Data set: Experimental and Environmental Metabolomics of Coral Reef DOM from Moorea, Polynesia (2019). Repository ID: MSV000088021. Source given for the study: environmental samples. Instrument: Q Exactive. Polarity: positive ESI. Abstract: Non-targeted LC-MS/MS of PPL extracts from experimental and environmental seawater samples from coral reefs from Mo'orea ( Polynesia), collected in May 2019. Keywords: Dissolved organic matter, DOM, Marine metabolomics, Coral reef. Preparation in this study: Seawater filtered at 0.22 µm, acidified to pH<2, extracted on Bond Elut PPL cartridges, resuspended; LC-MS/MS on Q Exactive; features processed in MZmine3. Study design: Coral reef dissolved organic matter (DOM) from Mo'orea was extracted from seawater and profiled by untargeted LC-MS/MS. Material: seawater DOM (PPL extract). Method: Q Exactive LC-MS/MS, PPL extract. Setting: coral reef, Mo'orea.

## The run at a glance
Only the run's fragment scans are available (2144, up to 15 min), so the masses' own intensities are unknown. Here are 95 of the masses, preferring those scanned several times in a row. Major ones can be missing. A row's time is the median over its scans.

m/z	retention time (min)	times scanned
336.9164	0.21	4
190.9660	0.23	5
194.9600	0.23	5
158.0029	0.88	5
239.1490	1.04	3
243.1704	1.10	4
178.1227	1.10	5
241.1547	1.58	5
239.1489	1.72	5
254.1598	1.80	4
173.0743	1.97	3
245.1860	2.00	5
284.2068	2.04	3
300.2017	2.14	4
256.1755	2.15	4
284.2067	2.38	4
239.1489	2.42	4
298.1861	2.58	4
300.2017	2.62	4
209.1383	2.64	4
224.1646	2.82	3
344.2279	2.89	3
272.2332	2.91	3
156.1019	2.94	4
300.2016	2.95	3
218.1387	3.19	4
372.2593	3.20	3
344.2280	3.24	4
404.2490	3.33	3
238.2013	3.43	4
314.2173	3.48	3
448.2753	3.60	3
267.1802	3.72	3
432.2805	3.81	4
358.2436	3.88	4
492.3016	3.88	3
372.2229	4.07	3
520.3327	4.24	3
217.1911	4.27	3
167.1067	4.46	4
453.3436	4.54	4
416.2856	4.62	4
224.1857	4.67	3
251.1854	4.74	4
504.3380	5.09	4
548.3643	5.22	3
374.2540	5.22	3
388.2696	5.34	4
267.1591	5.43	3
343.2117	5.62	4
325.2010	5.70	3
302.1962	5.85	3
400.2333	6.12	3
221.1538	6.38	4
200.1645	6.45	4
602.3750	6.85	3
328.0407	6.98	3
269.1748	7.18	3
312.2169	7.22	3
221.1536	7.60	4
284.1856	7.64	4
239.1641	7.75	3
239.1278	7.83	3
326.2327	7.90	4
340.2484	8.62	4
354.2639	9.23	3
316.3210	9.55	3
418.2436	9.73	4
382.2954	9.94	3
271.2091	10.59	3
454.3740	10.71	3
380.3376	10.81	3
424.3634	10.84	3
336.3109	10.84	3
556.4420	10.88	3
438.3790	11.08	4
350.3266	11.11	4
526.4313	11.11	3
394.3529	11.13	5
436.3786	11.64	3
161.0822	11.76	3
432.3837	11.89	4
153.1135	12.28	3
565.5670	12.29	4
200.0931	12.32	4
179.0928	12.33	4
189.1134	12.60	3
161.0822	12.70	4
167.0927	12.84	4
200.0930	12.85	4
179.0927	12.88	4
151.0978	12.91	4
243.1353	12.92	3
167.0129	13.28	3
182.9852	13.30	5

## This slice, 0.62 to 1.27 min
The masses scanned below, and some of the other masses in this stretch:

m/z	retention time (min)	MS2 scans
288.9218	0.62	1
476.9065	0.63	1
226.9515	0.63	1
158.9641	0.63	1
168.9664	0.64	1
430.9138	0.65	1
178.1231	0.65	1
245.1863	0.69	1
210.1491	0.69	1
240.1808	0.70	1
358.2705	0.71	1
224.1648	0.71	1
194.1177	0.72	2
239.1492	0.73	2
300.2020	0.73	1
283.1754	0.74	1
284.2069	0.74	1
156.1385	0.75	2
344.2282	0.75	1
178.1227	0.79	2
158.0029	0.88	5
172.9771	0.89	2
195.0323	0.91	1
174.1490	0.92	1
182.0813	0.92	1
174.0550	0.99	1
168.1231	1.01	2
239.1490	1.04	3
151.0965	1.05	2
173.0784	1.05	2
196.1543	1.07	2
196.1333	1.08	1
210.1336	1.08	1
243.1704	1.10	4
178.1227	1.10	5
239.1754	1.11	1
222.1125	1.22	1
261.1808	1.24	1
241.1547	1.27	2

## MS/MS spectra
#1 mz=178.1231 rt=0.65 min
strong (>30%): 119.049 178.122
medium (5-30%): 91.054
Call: Ion formula C11H16NO+; adduct and structure open. Confidence 1.00.
Ranked candidates for C11H16NO [M]+: trimethyl(phenacyl)azanium, C[N+](C)(C)CC(=O)c1ccccc1: 0.28; (2-formylphenyl)methyl-trimethylazanium, C[N+](C)(C)Cc1ccccc1C=O: 0.18; [(E)-2-(4-hydroxyphenyl)ethenyl]-trimethylazanium, C[N+](C)(C)C=Cc1ccc(O)cc1: 0.13; trimethyl-(4-methylbenzoyl)azanium, Cc1ccc(C(=O)[N+](C)(C)C)cc1: 0.05; none of these: 0.36
Peaks: 91.054 C7H7+ (C4H9NO lost); 119.049 C8H7O+ (C3H9N lost); 178.122 precursor

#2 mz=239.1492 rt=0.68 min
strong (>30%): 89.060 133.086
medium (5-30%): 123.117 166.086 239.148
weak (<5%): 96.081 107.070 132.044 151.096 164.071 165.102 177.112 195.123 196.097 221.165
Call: [M+H]+ of C10H22O6, probably pentaethylene glycol, OCCOCCOCCOCCOCCO. Confidence 0.82. Likely class: Organooxygen compounds.
Ranked candidates for C10H22O6 [M+H]+: pentaethylene glycol, OCCOCCOCCOCCOCCO: 0.82; none of these: 0.18
Peaks: 89.060 C4H9O2+ (piece *CCOCCO); 123.117 C9H15+; 133.086 C6H13O3+ (piece *CCOCCOCCO); 239.148 precursor

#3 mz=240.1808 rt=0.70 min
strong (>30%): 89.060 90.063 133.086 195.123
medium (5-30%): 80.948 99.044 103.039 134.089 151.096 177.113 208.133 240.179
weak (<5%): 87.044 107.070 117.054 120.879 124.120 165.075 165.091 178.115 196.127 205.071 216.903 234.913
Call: [M+NH4]+ of C10H22O5, probably 3,6,9,12-Tetraoxatetradecan-1-ol, CCOCCOCCOCCOCCO. Confidence 0.73. Likely class: Organooxygen compounds.
Ranked candidates for C10H22O5 [M+NH4]+: 3,6,9,12-Tetraoxatetradecan-1-ol, CCOCCOCCOCCOCCO: 0.73; none of these: 0.27
Peaks: 89.060 C4H9O2+; 99.044 C5H7O2+; 103.039 C4H7O3+; 107.070 C4H11O3+ (piece *OCCOCCO); 151.096 C6H15O4+ (piece *OCCOCCOCCO); 177.113 C8H17O4+; 195.123 C8H19O5+ (C2H7N lost); 240.179 precursor

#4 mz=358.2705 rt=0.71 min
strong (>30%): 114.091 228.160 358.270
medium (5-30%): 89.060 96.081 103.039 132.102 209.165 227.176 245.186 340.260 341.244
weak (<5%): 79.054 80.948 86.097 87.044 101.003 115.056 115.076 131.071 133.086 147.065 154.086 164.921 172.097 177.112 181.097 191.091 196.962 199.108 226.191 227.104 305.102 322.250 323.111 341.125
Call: Tentatively 6-[6-(6-aminohexanoylamino)hexanoylamino]hexanoic acid, NCCCCCC(=O)NCCCCCC(=O)NCCCCCC(=O)O (C18H35N3O4, [M+H]+). Confidence 0.64.
Ranked candidates for C18H35N3O4 [M+H]+: 6-[6-(6-aminohexanoylamino)hexanoylamino]hexanoic acid, NCCCCCC(=O)NCCCCCC(=O)NCCCCCC(=O)O: 0.64; none of these: 0.36
Peaks: 86.097 C5H12N+; 87.044 C4H7O2+; 96.081 C6H10N+; 103.039 C4H7O3+; 114.091 C6H12NO+; 115.076 C6H11O2+; 132.102 C6H14NO2+; 147.065 C6H11O4+; 209.165 C12H21N2O+; 227.176 C12H23N2O2+; 228.160 C12H22NO3+; 245.186 C12H25N2O3+; 322.250 C18H32N3O2+ (2 H2O lost); 340.260 C18H34N3O3+ (H2O lost); 341.244 C18H33N2O4+ (NH3 lost); 358.270 precursor

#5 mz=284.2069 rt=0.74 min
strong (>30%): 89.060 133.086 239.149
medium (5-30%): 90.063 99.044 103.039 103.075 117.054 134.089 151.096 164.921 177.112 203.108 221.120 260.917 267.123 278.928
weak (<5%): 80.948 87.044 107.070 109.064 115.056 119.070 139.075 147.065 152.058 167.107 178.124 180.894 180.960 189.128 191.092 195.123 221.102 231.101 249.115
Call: C12H30NO6+; most likely C12H26O6 as [M+NH4]+. No structure assigned. Confidence 0.83. Likely class: Organooxygen compounds.
Ranked candidates for C12H26O6 [M+NH4]+: 3,6,9,12,15-Pentaoxaheptadecan-1-ol, CCOCCOCCOCCOCCOCCO: 0.16; none of these: 0.84
Peaks: 87.044 C4H7O2+; 89.060 C4H9O2+; 99.044 C5H7O2+; 103.039 C4H7O3+; 103.075 C5H11O2+; 117.054 C5H9O3+; 133.086 C6H13O3+; 147.065 C6H11O4+; 151.096 C6H15O4+; 195.123 C8H19O5+ (C4H11NO lost); 239.149 C10H23O6+ (C2H7N lost)

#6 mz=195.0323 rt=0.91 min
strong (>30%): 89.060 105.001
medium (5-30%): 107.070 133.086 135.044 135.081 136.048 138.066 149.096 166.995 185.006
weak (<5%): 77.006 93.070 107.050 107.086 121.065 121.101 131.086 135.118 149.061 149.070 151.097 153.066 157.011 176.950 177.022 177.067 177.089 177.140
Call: Best ion formula, uncertain: C6H11O5S+. Confidence 0.65.
Peaks: 89.060 C4H9O2+; 105.001 C3H5O2S+ (C3H6O3 lost); 107.070 C4H11O3+ (C2O2S lost)

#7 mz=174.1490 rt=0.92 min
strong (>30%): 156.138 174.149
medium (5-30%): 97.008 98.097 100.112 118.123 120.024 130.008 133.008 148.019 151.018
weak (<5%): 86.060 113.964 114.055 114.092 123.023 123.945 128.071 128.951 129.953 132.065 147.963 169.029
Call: C9H20NO2+; most likely C9H19NO2 as [M+H]+. No structure assigned. Confidence 0.83.
Peaks: 98.097 C6H12N+ (C3H8O2 lost); 100.112 C6H14N+ (C3H6O2 lost); 118.123 C6H16NO+ (C3H4O lost); 156.138 C9H18NO+ (H2O lost); 174.149 precursor

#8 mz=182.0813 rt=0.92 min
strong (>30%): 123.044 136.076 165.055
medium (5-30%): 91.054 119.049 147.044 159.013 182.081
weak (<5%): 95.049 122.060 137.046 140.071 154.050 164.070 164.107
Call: Level 2: Tyrosine | C9H11NO3 | [M+H]+ | NC(Cc1ccc(O)cc1)C(=O)O. Class: Carboxylic acids and derivatives.
Peaks: 91.054 C7H7+ (C2H5NO3 lost); 95.049 C6H7O+ (C3H5NO2 lost); 119.049 C8H7O+ (CH5NO2 lost); 123.044 C7H7O2+ (C2H5NO lost); 136.076 C8H10NO+ (CH2O2 lost); 147.044 C9H7O2+ (H2O + NH3 lost); 165.055 C9H9O3+ (NH3 lost); 182.081 precursor

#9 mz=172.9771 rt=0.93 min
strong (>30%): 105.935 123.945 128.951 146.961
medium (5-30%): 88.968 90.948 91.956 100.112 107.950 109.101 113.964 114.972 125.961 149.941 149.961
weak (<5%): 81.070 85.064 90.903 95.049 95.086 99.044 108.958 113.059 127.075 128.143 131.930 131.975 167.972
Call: Likely inorganic or metal-containing ion. Confidence 0.80.

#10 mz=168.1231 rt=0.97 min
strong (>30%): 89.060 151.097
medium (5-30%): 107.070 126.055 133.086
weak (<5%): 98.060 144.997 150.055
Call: [M+NH4]+ of C6H14O4, probably Triethylene glycol, OCCOCCOCCO. Confidence 0.81. Likely class: Organooxygen compounds.
Ranked candidates for C6H14O4 [M+NH4]+: Triethylene glycol, OCCOCCOCCO: 0.81; none of these: 0.19
Peaks: 89.060 C4H9O2+ (piece *CCOCCO); 107.070 C4H11O3+ (piece *OCCOCCO); 133.086 C6H13O3+ (H2O + NH3 lost); 151.097 C6H15O4+ (NH3 lost)

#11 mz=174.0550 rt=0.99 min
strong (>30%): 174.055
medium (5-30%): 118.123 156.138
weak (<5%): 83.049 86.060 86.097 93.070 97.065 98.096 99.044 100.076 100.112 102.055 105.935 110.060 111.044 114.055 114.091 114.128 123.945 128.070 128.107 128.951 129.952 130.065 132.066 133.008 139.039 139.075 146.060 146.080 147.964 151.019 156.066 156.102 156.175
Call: Ion formula C10H8NO2+; adduct and structure open. This scan alone may not settle the call.

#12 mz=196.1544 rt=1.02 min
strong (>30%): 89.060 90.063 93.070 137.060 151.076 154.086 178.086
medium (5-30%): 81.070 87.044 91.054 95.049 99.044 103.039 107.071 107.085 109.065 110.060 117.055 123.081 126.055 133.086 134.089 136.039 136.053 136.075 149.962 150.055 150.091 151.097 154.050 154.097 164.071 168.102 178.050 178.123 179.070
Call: Best ion formula, uncertain: C8H22NO4+. This scan alone may not settle the call.

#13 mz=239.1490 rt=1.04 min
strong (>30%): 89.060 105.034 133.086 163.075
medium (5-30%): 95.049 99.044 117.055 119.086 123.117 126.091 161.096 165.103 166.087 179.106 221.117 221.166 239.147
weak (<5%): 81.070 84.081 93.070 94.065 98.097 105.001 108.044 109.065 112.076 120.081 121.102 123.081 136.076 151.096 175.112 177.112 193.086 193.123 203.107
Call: C10H23O6+; most likely C10H22O6 as [M+H]+. No structure assigned. Confidence 0.81.
Ranked candidates for C10H22O6 [M+H]+: pentaethylene glycol, OCCOCCOCCOCCOCCO: 0.43; none of these: 0.57
Peaks: 89.060 C4H9O2+; 93.070 C7H9+; 95.049 C6H7O+; 99.044 C5H7O2+; 105.034 C7H5O+; 117.055 C5H9O3+; 119.086 C9H11+; 121.102 C9H13+; 123.081 C8H11O+; 123.117 C9H15+; 133.086 C6H13O3+; 177.112 C8H17O4+ (C2H6O2 lost); 239.147 precursor

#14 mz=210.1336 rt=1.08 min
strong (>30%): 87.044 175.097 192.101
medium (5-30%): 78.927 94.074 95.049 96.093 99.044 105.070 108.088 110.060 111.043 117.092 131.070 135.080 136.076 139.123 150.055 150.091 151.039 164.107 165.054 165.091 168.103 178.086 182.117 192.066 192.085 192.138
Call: Ion formula C8H20NO5+; adduct and structure open. This scan alone may not settle the call.

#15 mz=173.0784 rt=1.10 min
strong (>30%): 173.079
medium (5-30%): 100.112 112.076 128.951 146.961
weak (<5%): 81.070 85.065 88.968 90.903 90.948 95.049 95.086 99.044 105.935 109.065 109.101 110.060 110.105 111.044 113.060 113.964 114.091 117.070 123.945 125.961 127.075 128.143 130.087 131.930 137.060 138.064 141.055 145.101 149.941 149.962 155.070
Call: Comes out with scan 10, and the two masses fit one molecule, C6H14O4, as [M+NH4]+ there and [M+Na]+ here. So this ion is probably C6H14NaO4+.

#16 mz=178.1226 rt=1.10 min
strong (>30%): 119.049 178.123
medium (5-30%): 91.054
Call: Ion formula C11H16NO+; adduct and structure open. Confidence 1.00.
Ranked candidates for C11H16NO [M]+: trimethyl(phenacyl)azanium, C[N+](C)(C)CC(=O)c1ccccc1: 0.28; (2-formylphenyl)methyl-trimethylazanium, C[N+](C)(C)Cc1ccccc1C=O: 0.18; [(E)-2-(4-hydroxyphenyl)ethenyl]-trimethylazanium, C[N+](C)(C)C=Cc1ccc(O)cc1: 0.13; trimethyl-(4-methylbenzoyl)azanium, Cc1ccc(C(=O)[N+](C)(C)C)cc1: 0.05; none of these: 0.36
Peaks: 91.054 C7H7+ (C4H9NO lost); 119.049 C8H7O+ (C3H9N lost); 178.123 precursor

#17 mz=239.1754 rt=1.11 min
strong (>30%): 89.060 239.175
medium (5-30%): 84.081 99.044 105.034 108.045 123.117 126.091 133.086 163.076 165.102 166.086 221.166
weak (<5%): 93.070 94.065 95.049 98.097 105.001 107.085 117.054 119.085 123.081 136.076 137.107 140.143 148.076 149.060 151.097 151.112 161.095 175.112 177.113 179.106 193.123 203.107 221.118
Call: Best ion formula, uncertain: C13H23N2O2+. Confidence 0.84.
Peaks: 84.081 C5H10N+; 94.065 C6H8N+; 98.097 C6H12N+; 99.044 C5H7O2+; 105.034 C7H5O+; 107.085 C8H11+; 108.045 C6H6NO+; 123.117 C9H15+; 126.091 C7H12NO+; 136.076 C8H10NO+; 140.143 C9H18N+ (C4H5NO2 lost); 151.112 C10H15O+ (C3H8N2O lost); 165.102 C9H13N2O+ (C4H10O lost); 166.086 C9H12NO2+ (C4H11N lost); 175.112 C12H15O+; 179.106 C11H15O2+ (C2H8N2 lost); 193.123 C12H17O2+ (CH6N2 lost); 221.166 C13H21N2O+ (H2O lost); 239.175 precursor

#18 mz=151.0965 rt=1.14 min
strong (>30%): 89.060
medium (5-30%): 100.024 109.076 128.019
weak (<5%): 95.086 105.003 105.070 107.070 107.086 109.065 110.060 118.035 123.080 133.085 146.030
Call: Appears at about the same time as scan 10, and together they fit one molecule, C6H14O4, as [M+NH4]+ there and [M+H]+ here. [M+H]+ of C6H14O4, probably Triethylene glycol, OCCOCCOCCO. Confidence 0.80. Likely class: Organooxygen compounds.
Ranked candidates for C6H14O4 [M+H]+: Triethylene glycol, OCCOCCOCCO: 0.80; none of these: 0.20
Peaks: 89.060 C4H9O2+ (piece *CCOCCO)

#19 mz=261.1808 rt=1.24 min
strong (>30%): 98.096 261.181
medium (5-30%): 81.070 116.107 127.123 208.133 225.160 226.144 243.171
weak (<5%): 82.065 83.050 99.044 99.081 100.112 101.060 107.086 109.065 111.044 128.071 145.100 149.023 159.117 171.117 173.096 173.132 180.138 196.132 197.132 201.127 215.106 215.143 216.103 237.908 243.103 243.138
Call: C12H25N2O4+; most likely C12H24N2O4 as [M+H]+. No structure assigned. Confidence 0.83.
Peaks: 81.070 C6H9+; 82.065 C5H8N+; 98.096 C6H12N+; 116.107 C6H14NO+; 127.123 C7H15N2+; 180.138 C11H18NO+; 208.133 C12H18NO2+ (2 H2O + NH3 lost); 225.160 C12H21N2O2+ (2 H2O lost); 226.144 C12H20NO3+ (H2O + NH3 lost); 243.171 C12H23N2O3+ (H2O lost); 261.181 precursor

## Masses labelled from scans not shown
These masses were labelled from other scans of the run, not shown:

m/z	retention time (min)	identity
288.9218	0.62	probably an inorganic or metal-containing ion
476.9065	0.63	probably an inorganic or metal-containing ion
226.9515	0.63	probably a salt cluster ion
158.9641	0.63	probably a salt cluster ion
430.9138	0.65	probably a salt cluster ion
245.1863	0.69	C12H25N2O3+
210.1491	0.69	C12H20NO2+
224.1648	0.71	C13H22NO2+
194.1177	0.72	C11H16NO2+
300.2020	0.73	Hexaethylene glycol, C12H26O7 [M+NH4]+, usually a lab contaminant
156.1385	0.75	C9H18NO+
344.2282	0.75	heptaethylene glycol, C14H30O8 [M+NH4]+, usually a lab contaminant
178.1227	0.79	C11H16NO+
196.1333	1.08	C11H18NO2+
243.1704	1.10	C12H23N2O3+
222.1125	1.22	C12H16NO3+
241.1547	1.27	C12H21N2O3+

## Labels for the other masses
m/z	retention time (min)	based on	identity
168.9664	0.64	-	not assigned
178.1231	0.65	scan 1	C11H16NO+
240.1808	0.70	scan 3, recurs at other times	likely 3,6,9,12-Tetraoxatetradecan-1-ol, C10H22O5 [M+NH4]+, usually a lab contaminant (perhaps background, or a peak's tail)
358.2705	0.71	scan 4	tentatively 6-[6-(6-aminohexanoylamino)hexanoylamino]hexanoic acid, C18H35N3O4 [M+H]+, usually a lab contaminant
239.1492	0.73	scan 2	likely pentaethylene glycol, C10H22O6 [M+H]+, usually a lab contaminant
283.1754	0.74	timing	probably [M+H]+ of the molecule that gives 300.2020 (Hexaethylene glycol), usually a lab contaminant
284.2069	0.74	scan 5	probably C12H26O6 [M+NH4]+
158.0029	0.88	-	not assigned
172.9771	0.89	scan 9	probably an inorganic or metal-containing ion
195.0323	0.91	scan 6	tentatively C6H11O5S+
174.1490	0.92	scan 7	probably C9H19NO2 [M+H]+
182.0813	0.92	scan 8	putatively Tyrosine, C9H11NO3 [M+H]+
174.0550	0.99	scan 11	probably C10H8NO2+
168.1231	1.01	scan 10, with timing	probably [M+NH4]+ of the molecule that gives 151.0965 (likely Triethylene glycol), usually a lab contaminant
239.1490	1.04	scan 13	probably C10H22O6 [M+H]+
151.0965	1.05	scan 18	likely Triethylene glycol, C6H14O4 [M+H]+, usually a lab contaminant
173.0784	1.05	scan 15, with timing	probably [M+Na]+ of the molecule that gives 151.0965 (likely Triethylene glycol), usually a lab contaminant
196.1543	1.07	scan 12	tentatively C8H22NO4+
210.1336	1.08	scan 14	probably C8H20NO5+
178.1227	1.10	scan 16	C11H16NO+
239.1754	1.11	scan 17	tentatively C13H23N2O2+
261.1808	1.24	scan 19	probably C12H24N2O4 [M+H]+

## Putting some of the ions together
- At 0.73 min, 2 masses probably come from one molecule, Hexaethylene glycol (C12H26O7), usually a lab contaminant: 300.2020 [M+NH4]+ and 283.1754 [M+H]+.
- At 1.05 min, 3 masses probably come from one molecule, likely Triethylene glycol (C6H14O4), usually a lab contaminant: 151.0965 [M+H]+, 173.0784 [M+Na]+ and 168.1231 [M+NH4]+.